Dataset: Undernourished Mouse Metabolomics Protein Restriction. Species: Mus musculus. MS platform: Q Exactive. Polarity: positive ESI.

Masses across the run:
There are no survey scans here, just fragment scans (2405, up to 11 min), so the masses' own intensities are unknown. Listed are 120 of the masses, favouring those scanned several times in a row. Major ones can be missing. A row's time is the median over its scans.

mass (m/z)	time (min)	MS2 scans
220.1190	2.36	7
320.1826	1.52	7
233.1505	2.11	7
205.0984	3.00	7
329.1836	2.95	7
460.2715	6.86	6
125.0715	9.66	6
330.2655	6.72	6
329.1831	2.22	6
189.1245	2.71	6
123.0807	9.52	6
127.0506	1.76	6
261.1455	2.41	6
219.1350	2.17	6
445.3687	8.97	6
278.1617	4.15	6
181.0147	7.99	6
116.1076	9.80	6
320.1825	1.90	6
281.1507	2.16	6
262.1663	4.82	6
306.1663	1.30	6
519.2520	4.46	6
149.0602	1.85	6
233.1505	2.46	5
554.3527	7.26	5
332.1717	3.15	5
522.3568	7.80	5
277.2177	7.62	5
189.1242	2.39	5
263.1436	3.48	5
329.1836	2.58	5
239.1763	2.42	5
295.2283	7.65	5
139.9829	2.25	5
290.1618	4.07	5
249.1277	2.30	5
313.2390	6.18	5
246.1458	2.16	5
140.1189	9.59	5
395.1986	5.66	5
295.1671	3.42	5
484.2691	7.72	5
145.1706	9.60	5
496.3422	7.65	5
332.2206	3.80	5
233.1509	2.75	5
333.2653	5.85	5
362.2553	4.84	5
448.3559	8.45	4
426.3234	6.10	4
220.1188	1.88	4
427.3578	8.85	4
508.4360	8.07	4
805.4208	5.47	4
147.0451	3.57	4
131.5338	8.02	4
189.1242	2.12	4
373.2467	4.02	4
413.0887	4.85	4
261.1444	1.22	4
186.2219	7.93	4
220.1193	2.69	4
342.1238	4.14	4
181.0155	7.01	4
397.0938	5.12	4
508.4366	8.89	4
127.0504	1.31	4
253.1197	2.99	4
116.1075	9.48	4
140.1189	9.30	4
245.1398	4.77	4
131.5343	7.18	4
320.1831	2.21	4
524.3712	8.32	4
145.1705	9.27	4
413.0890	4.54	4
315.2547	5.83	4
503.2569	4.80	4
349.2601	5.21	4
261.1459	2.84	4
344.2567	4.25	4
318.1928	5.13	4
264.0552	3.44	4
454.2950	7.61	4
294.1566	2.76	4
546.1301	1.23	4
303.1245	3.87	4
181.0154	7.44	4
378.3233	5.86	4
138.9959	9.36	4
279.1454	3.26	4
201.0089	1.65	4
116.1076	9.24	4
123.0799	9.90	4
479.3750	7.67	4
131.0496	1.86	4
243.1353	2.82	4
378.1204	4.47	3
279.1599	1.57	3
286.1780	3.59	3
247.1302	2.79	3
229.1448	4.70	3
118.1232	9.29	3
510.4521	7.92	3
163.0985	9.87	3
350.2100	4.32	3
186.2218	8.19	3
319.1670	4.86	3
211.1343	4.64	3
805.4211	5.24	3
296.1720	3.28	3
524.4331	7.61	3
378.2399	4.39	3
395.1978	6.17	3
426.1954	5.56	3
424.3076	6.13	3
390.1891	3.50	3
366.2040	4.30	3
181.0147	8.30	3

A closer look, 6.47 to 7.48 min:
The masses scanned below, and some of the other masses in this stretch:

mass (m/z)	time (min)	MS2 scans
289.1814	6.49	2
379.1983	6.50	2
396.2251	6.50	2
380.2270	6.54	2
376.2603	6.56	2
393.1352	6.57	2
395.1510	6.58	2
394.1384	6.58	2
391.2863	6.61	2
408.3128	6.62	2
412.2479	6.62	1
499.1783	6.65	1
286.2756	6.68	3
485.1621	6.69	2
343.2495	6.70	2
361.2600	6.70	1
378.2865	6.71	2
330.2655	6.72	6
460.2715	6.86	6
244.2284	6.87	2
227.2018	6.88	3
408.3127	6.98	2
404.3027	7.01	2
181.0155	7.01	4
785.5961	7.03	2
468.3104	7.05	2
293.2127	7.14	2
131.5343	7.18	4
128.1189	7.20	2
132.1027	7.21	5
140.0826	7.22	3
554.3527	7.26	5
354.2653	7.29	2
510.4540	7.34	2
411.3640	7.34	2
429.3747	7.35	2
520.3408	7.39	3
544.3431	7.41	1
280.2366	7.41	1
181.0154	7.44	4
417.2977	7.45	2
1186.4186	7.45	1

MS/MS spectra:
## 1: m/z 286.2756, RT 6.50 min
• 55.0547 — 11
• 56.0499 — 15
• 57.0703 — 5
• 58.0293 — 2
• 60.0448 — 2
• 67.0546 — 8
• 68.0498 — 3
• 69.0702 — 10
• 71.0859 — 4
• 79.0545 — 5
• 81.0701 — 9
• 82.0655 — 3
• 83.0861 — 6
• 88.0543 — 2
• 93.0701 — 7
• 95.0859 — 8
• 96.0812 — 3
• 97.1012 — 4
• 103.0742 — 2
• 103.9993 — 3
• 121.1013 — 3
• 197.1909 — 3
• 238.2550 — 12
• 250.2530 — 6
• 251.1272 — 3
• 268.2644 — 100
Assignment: Likely formula C17H35NO2 ([M+H]+, ion C17H36NO2+). (p = 0.96). Class: Organooxygen compounds.
Assigned peaks:
  55.0547 = C4H7+
  56.0499 = C3H6N+
  57.0703 = C4H9+
  67.0546 = C5H7+
  69.0702 = C5H9+
  79.0545 = C6H7+
  81.0701 = C6H9+
  83.0861 = C6H11+
  93.0701 = C7H9+
  95.0859 = C7H11+
  238.2550 = C16H32N+ loss of CH4O2
  250.2530 = C17H32N+ loss of 2 H2O
  268.2644 = C17H34NO+ loss of H2O

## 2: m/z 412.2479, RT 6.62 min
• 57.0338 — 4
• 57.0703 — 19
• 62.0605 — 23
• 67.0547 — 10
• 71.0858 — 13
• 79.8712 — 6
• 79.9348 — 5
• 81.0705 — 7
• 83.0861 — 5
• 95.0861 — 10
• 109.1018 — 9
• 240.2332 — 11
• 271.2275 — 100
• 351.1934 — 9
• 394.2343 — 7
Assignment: Lipid: LPE 13:0 (C18H38NO7P, [M+H]+).
Assigned peaks:
  57.0338 = C3H5O+
  57.0703 = C4H9+
  62.0605 = C2H8NO+
  67.0547 = C5H7+
  71.0858 = C5H11+
  81.0705 = C6H9+
  83.0861 = C6H11+
  95.0861 = C7H11+
  109.1018 = C8H13+
  240.2332 = C15H30NO+
  271.2275 = C16H31O3+
  351.1934 = C16H32O6P+ loss of C2H7NO

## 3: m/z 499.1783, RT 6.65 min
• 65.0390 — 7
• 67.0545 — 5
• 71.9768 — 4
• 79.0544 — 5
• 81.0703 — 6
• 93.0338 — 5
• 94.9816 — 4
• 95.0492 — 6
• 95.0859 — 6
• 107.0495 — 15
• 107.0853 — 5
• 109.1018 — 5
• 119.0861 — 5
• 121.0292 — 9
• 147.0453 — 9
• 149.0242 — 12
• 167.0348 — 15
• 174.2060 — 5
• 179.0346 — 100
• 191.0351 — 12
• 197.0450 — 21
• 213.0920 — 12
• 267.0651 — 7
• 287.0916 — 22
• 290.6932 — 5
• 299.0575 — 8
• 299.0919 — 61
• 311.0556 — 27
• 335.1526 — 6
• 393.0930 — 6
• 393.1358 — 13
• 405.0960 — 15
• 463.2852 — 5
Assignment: Likely formula C30H26O7 ([M+H]+, ion C30H27O7+). (p = 0.95). Class: Diarylheptanoids.
Ranked candidates for C30H26O7 [M+H]+:
  0.04 COc1c(Cc2ccccc2O)c(O)c2c(c1Cc1ccccc1O)OC(c1ccc(O)cc1)CC2=O (in silico)
  0.03 COc1c(Cc2ccccc2O)c(O)c(Cc2ccccc2O)c(O)c1C(=O)C=Cc1cccc(O)c1 (in silico)
  0.03 COc1c(Cc2ccccc2O)c(O)c(Cc2ccccc2O)c2c1C(=O)CC(c1ccc(O)cc1)O2 (in silico)
  0.90 not listed
Assigned peaks:
  65.0390 = C5H5+
  67.0545 = C5H7+
  79.0544 = C6H7+
  81.0703 = C6H9+
  93.0338 = C6H5O+
  95.0492 = C6H7O+
  95.0859 = C7H11+
  107.0495 = C7H7O+
  107.0853 = C8H11+
  109.1018 = C8H13+
  119.0861 = C9H11+
  121.0292 = C7H5O2+
  147.0453 = C9H7O2+
  149.0242 = C8H5O3+
  167.0348 = C8H7O4+
  179.0346 = C9H7O4+
  191.0351 = C10H7O4+
  197.0450 = C9H9O5+
  213.0920 = C14H13O2+
  267.0651 = C16H11O4+
  287.0916 = C16H15O5+
  299.0575 = C16H11O6+
  299.0919 = C17H15O5+
  311.0556 = C17H11O6+
  393.1358 = C23H21O6+

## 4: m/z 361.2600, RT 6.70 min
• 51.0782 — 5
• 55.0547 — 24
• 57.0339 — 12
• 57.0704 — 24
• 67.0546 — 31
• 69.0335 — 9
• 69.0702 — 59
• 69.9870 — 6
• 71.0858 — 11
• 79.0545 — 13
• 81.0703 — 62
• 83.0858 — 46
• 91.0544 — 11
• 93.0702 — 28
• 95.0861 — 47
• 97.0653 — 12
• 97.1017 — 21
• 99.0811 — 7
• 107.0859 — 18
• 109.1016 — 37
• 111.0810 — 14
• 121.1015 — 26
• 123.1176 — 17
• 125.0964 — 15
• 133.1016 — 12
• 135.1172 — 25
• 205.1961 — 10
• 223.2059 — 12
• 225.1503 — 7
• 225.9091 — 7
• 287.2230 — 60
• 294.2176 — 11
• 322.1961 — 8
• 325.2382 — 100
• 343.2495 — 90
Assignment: Tentatively the lipid MG 16:1;O2 (C19H36O6, [M+H]+). (p = 0.59).
Assigned peaks:
  55.0547 = C4H7+
  57.0339 = C3H5O+
  57.0704 = C4H9+
  67.0546 = C5H7+
  69.0335 = C4H5O+
  69.0702 = C5H9+
  71.0858 = C5H11+
  79.0545 = C6H7+
  81.0703 = C6H9+
  83.0858 = C6H11+
  91.0544 = C7H7+
  93.0702 = C7H9+
  95.0861 = C7H11+
  97.0653 = C6H9O+
  97.1017 = C7H13+
  99.0811 = C6H11O+
  107.0859 = C8H11+
  109.1016 = C8H13+
  111.0810 = C7H11O+
  121.1015 = C9H13+
  123.1176 = C9H15+
  125.0964 = C8H13O+
  133.1016 = C10H13+
  135.1172 = C10H15+
  223.2059 = C15H27O+
  287.2230 = C16H31O4+ loss of C3H6O2
  325.2382 = C19H33O4+ loss of 2 H2O
  343.2495 = C19H35O5+ loss of H2O

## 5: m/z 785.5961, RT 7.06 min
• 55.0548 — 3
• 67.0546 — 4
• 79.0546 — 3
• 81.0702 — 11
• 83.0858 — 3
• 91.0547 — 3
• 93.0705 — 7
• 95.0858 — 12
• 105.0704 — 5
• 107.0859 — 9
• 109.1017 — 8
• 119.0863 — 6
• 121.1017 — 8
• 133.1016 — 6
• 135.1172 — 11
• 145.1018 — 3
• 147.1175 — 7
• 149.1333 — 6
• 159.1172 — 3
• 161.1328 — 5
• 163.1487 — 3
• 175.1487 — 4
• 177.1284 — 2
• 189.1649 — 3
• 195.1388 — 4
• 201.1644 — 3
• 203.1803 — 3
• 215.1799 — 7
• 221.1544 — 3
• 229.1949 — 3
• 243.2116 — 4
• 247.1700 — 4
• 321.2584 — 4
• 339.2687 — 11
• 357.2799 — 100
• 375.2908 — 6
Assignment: Composition C48H81O8+; not identified further. (p = 1.00). Class: Steroids and steroid derivatives.
Assigned peaks:
  67.0546 = C5H7+
  81.0702 = C6H9+
  93.0705 = C7H9+
  95.0858 = C7H11+
  105.0704 = C8H9+
  107.0859 = C8H11+
  109.1017 = C8H13+
  119.0863 = C9H11+
  121.1017 = C9H13+
  133.1016 = C10H13+
  135.1172 = C10H15+
  147.1175 = C11H15+
  149.1333 = C11H17+
  161.1328 = C12H17+
  175.1487 = C13H19+
  215.1799 = C16H23+
  243.2116 = C18H27+
  321.2584 = C24H33+
  339.2687 = C24H35O+
  357.2799 = C24H37O2+
  375.2908 = C24H39O3+

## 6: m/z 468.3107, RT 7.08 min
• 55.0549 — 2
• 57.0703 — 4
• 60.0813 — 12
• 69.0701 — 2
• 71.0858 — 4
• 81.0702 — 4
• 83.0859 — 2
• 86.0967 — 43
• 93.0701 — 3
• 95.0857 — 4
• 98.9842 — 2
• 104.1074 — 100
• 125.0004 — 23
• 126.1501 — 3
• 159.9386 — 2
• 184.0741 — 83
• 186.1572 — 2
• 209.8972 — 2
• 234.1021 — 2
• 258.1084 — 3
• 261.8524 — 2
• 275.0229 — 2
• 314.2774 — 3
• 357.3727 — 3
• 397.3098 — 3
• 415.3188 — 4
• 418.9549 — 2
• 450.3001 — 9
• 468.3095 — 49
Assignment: Lipid: LPC 14:0 (C22H46NO7P, [M+H]+). The spectrum gives chain length, not branching or attachment site.
Assigned peaks:
  57.0703 = C4H9+
  60.0813 = C3H10N+
  86.0967 = C5H12N+
  104.1074 = C5H14NO+
  125.0004 = C2H6O4P+
  184.0741 = C5H15NO4P+
  450.3001 = C22H45NO6P+ loss of H2O
  468.3095 = precursor

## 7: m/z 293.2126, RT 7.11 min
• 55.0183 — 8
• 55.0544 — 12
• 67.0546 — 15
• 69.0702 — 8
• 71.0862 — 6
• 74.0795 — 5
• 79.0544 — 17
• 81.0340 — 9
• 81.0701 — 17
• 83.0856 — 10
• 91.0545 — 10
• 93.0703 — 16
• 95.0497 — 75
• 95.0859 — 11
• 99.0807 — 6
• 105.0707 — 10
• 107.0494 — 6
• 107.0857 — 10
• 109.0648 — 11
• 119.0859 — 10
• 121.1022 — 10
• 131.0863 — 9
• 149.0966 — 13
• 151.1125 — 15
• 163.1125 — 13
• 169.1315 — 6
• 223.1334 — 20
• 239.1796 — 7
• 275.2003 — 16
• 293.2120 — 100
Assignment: Composition C18H29O3+; not identified further. (p = 1.00).
Assigned peaks:
  55.0183 = C3H3O+
  55.0544 = C4H7+
  67.0546 = C5H7+
  69.0702 = C5H9+
  71.0862 = C5H11+
  79.0544 = C6H7+
  81.0340 = C5H5O+
  81.0701 = C6H9+
  83.0856 = C6H11+
  91.0545 = C7H7+
  93.0703 = C7H9+
  95.0497 = C6H7O+
  95.0859 = C7H11+
  99.0807 = C6H11O+
  105.0707 = C8H9+
  107.0494 = C7H7O+
  107.0857 = C8H11+
  109.0648 = C7H9O+
  119.0859 = C9H11+
  121.1022 = C9H13+
  131.0863 = C10H11+
  149.0966 = C10H13O+
  151.1125 = C10H15O+
  163.1125 = C11H15O+
  223.1334 = C13H19O3+ loss of C5H10
  239.1796 = C18H23+ loss of 3 H2O
  275.2003 = C18H27O2+ loss of H2O
  293.2120 = precursor

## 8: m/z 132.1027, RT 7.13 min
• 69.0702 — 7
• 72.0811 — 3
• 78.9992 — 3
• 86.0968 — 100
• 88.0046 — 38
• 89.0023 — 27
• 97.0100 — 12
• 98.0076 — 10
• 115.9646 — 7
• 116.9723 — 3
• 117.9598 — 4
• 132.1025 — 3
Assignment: Likely formula C6H13NO2 ([M+H]+, ion C6H14NO2+). (p = 1.00). Class: Carboxylic acids and derivatives.
Ranked candidates for C6H13NO2 [M+H]+:
  0.13 Leucine, CC(C)CC(N)C(=O)O
  0.06 Isoleucine, CCC(C)C(N)C(=O)O
  0.04 Norleucine, CCCCC(N)C(=O)O
  0.77 not listed
Assigned peaks:
  69.0702 = C5H9+ loss of CH5NO2
  86.0968 = C5H12N+ loss of CH2O2
  132.1025 = precursor

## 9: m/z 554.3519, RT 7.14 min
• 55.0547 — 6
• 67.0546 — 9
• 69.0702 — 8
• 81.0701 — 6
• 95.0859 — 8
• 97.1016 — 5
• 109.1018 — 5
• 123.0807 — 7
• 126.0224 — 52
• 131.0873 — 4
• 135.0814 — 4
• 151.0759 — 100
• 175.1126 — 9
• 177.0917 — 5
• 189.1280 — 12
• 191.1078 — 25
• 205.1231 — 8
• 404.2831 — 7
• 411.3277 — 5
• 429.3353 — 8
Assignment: Likely formula C30H51NO6S ([M+H]+, ion C30H52NO6S+). (p = 0.97). Class: Prenol lipids.
Ranked candidates for C30H51NO6S [M+H]+:
  0.20 Cc1c(O)cc2c(c1C)OC(C)(CCCC(C)CCCC(C)CCCC(C)C(=O)NCCS(=O)(=O)O)CC2 (in silico)
  0.80 not listed
Assigned peaks:
  55.0547 = C4H7+
  67.0546 = C5H7+
  69.0702 = C5H9+
  81.0701 = C6H9+
  95.0859 = C7H11+
  97.1016 = C7H13+
  109.1018 = C8H13+
  123.0807 = C8H11O+
  126.0224 = C2H8NO3S+
  135.0814 = C9H11O+
  151.0759 = C9H11O2+
  175.1126 = C12H15O+
  177.0917 = C11H13O2+
  189.1280 = C13H17O+
  191.1078 = C12H15O2+
  205.1231 = C13H17O2+
  411.3277 = C28H43O2+

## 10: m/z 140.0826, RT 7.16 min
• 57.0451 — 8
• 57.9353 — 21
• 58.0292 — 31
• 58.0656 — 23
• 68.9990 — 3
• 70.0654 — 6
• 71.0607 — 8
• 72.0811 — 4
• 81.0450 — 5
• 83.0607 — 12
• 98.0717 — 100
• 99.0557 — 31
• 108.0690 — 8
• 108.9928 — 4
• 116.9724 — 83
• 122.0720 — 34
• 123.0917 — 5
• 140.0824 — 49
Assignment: Composition C6H10N3O+; not identified further. (p = 1.00).
Assigned peaks:
  57.0451 = C2H5N2+ loss of C4H5NO
  58.0292 = C2H4NO+ loss of C4H6N2
  58.0656 = C3H8N+ loss of C3H2N2O
  70.0654 = C4H8N+ loss of C2H2N2O
  71.0607 = C3H7N2+ loss of C3H3NO
  72.0811 = C4H10N+ loss of C2N2O
  81.0450 = C4H5N2+ loss of C2H5NO
  83.0607 = C4H7N2+ loss of C2H3NO
  98.0717 = C4H8N3+ loss of C2H2O
  99.0557 = C4H7N2O+ loss of C2H3N
  122.0720 = C6H8N3+ loss of H2O
  140.0824 = precursor

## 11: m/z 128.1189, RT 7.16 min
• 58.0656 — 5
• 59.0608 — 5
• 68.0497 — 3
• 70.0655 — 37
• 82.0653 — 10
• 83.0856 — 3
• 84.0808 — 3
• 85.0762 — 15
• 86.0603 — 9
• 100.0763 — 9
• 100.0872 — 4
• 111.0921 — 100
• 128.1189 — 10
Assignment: Likely formula C6H13N3 ([M+H]+, ion C6H14N3+). (p = 0.91).
Ranked candidates for C6H13N3 [M+H]+:
  0.23 2-(2-methyl-4,5-dihydroimidazol-1-yl)ethanamine, CC1=NCCN1CCN
  0.06 (2-methyl-1,4,5,6-tetrahydropyrimidin-6-yl)methanamine, CC1=NCCC(CN)N1
  0.04 2,6-dimethyl-1,4,5,6-tetrahydropyrimidin-4-amine, CC1=NC(N)CC(C)N1
  0.67 not listed
Assigned peaks:
  58.0656 = C3H8N+ loss of C3H6N2
  59.0608 = C2H7N2+ loss of C4H7N
  70.0655 = C4H8N+ loss of C2H6N2
  82.0653 = C5H8N+ loss of CH6N2
  85.0762 = C4H9N2+ loss of C2H5N
  100.0872 = C4H10N3+ loss of C2H4
  111.0921 = C6H11N2+ loss of NH3
  128.1189 = precursor

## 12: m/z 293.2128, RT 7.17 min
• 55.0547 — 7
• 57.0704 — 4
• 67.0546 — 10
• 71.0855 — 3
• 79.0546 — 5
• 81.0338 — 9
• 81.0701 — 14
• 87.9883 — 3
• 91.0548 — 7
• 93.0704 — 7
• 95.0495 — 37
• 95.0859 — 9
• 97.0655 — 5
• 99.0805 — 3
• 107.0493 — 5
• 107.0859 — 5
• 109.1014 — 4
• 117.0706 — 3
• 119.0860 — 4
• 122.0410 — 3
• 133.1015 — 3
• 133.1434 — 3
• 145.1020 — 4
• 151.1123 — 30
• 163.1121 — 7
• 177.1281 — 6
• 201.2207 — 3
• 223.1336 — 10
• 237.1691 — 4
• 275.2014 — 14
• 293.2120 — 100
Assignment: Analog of FA 18:3;O; mass difference -2.0157, -H2. So [M+H]+ of C18H28O3. The link is tentative.
Assigned peaks:
  55.0547 = C4H7+
  57.0704 = C4H9+
  67.0546 = C5H7+
  71.0855 = C5H11+
  79.0546 = C6H7+
  81.0338 = C5H5O+
  81.0701 = C6H9+
  91.0548 = C7H7+
  93.0704 = C7H9+
  95.0495 = C6H7O+
  95.0859 = C7H11+
  97.0655 = C6H9O+
  99.0805 = C6H11O+
  107.0493 = C7H7O+
  107.0859 = C8H11+
  109.1014 = C8H13+
  117.0706 = C9H9+
  119.0860 = C9H11+
  133.1015 = C10H13+
  145.1020 = C11H13+
  151.1123 = C10H15O+
  163.1121 = C11H15O+
  177.1281 = C12H17O+
  275.2014 = C18H27O2+ loss of H2O
  293.2120 = precursor

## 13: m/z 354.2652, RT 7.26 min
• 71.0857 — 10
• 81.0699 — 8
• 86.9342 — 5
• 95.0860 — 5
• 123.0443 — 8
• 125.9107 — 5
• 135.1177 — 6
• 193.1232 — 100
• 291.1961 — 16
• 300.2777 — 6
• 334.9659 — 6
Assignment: Composition C20H36NO4+; not identified further. (p = 0.99).
Assigned peaks:
  71.0857 = C5H11+
  81.0699 = C6H9+
  95.0860 = C7H11+
  123.0443 = C7H7O2+
  135.1177 = C10H15+
  193.1232 = C12H17O2+
  291.1961 = C18H27O3+

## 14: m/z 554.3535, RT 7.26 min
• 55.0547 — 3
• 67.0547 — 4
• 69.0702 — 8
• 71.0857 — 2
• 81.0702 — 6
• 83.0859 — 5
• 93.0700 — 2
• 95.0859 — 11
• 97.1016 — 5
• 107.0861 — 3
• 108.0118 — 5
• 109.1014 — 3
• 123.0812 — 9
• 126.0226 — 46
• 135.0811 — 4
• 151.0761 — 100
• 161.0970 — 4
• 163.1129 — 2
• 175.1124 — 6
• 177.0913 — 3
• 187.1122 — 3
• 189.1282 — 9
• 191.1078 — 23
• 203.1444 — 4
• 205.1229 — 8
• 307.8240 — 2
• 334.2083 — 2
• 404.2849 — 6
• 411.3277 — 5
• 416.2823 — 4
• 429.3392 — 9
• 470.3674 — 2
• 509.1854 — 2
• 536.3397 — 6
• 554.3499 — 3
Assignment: Likely formula C30H51NO6S ([M+H]+, ion C30H52NO6S+). (p = 0.97). Class: Prenol lipids.
Ranked candidates for C30H51NO6S [M+H]+:
  0.20 Cc1c(O)cc2c(c1C)OC(C)(CCCC(C)CCCC(C)CCCC(C)C(=O)NCCS(=O)(=O)O)CC2 (in silico)
  0.80 not listed
Assigned peaks:
  69.0702 = C5H9+
  81.0702 = C6H9+
  83.0859 = C6H11+
  95.0859 = C7H11+
  97.1016 = C7H13+
  108.0118 = C2H6NO2S+
  123.0812 = C8H11O+
  126.0226 = C2H8NO3S+
  135.0811 = C9H11O+
  151.0761 = C9H11O2+
  161.0970 = C11H13O+
  175.1124 = C12H15O+
  189.1282 = C13H17O+
  191.1078 = C12H15O2+
  205.1229 = C13H17O2+
  404.2849 = C21H42NO4S+
  411.3277 = C28H43O2+
  416.2823 = C25H38NO4+
  554.3499 = precursor

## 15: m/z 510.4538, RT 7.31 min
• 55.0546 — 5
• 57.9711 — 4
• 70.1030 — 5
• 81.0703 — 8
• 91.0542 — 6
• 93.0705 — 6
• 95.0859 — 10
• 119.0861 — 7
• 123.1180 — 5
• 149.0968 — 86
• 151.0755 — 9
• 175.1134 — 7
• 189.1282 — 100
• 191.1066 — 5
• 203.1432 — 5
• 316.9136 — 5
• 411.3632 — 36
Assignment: Precursor ion composition C31H60NO4+; no structure assigned.
Assigned peaks:
  55.0546 = C4H7+
  81.0703 = C6H9+
  91.0542 = C7H7+
  93.0705 = C7H9+
  95.0859 = C7H11+
  119.0861 = C9H11+
  123.1180 = C9H15+
  149.0968 = C10H13O+
  151.0755 = C9H11O2+
  175.1134 = C12H15O+
  189.1282 = C13H17O+
  191.1066 = C12H15O2+
  203.1432 = C14H19O+
  411.3632 = C29H47O+

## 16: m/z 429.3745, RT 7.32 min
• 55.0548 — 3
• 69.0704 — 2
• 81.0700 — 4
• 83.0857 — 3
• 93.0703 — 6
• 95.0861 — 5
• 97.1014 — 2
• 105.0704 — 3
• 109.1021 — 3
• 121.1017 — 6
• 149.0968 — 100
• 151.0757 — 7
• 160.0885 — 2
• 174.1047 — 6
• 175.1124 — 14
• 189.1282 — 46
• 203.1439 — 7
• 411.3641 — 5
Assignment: Composition C29H49O2+; not identified further. (p = 1.00). Class: Prenol lipids.
Assigned peaks:
  93.0703 = C7H9+
  95.0861 = C7H11+
  121.1017 = C9H13+
  149.0968 = C10H13O+
  151.0757 = C9H11O2+
  175.1124 = C12H15O+
  189.1282 = C13H17O+
  203.1439 = C14H19O+
  411.3641 = C29H47O+ loss of H2O

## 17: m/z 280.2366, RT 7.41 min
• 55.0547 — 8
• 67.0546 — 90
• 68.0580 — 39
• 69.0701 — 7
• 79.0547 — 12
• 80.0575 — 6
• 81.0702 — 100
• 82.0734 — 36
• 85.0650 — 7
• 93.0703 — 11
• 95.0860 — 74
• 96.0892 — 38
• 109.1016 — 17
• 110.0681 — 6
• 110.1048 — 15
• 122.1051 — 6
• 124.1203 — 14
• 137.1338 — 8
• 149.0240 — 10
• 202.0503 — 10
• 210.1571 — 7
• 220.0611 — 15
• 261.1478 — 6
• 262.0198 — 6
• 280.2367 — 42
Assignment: Composition C18H31O2+; not identified further. (p = 0.98) Class: Fatty Acyls. The selected precursor is its M+1 isotope peak.

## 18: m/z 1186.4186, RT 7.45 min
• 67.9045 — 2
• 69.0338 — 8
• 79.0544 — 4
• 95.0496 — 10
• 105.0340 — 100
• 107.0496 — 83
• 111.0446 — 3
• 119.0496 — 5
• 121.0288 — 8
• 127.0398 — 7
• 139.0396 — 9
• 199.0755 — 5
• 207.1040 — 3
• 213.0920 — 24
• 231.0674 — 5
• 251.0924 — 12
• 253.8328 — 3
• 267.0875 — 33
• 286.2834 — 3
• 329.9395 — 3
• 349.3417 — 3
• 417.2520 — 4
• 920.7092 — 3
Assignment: Fragments with one fitting formula: 139.0396 C7H7O3+, 127.0398 C6H7O3+, 107.0496 C7H7O+, 95.0496 C6H7O+, 69.0338 C4H5O+. Formula: undetermined. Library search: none.

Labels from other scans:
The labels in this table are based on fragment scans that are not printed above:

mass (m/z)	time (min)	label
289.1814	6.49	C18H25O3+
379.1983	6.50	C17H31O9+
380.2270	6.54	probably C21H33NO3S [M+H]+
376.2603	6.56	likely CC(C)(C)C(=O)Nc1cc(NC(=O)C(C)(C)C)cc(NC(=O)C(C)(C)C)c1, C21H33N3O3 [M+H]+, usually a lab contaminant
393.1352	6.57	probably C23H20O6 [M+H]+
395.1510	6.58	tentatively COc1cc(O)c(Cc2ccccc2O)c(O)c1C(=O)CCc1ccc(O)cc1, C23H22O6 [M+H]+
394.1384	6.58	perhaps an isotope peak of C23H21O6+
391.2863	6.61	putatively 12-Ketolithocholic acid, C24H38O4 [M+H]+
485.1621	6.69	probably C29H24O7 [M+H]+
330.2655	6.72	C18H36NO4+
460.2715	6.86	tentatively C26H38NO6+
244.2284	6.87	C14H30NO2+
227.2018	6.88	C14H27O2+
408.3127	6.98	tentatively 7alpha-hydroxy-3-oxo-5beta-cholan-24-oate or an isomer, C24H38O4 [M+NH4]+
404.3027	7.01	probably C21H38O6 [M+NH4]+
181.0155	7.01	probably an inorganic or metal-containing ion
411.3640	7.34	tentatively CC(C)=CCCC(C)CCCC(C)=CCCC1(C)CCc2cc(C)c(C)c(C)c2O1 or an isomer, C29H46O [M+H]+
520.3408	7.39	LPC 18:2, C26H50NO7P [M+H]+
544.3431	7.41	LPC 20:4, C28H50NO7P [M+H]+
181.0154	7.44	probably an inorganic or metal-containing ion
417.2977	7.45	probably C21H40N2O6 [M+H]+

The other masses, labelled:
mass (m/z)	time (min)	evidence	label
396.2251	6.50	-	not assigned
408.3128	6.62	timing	probably [M+NH4]+ of the molecule that gives 391.2863 (putatively 12-Ketolithocholic acid)
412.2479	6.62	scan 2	LPE 13:0, C18H38NO7P [M+H]+
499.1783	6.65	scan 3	probably C30H26O7 [M+H]+
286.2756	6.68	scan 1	probably C17H35NO2 [M+H]+
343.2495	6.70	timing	probably [M+H-H2O]+ of the molecule that gives 361.2600 (tentatively MG 16:1;O2)
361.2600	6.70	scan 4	tentatively MG 16:1;O2, C19H36O6 [M+H]+
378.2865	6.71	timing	probably [M+NH4]+ of the molecule that gives 361.2600 (tentatively MG 16:1;O2)
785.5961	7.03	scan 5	C48H81O8+
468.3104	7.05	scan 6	LPC 14:0, C22H46NO7P [M+H]+
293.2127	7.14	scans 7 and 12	probably C18H28O3 [M+H]+
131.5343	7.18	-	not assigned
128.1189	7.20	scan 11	probably C6H13N3 [M+H]+
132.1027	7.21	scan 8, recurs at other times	probably C6H13NO2 [M+H]+ (perhaps background, or a peak's tail)
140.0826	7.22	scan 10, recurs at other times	C6H10N3O+ (perhaps background, or a peak's tail)
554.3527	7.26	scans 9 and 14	probably C30H51NO6S [M+H]+
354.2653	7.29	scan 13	C20H36NO4+
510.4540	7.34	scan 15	C31H60NO4+
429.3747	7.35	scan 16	C29H49O2+
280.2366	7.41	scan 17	perhaps an isotope peak of C18H31O2+
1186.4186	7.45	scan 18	not assigned

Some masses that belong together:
- At 6.61 min, 2 masses probably come from one molecule, putatively 12-Ketolithocholic acid (C24H38O4): 391.2863 [M+H]+ and 408.3128 [M+NH4]+.
- At 6.70 min, 3 masses probably come from one molecule, tentatively MG 16:1;O2 (C19H36O6): 361.2600 [M+H]+, 378.2865 [M+NH4]+ and 343.2495 [M+H-H2O]+.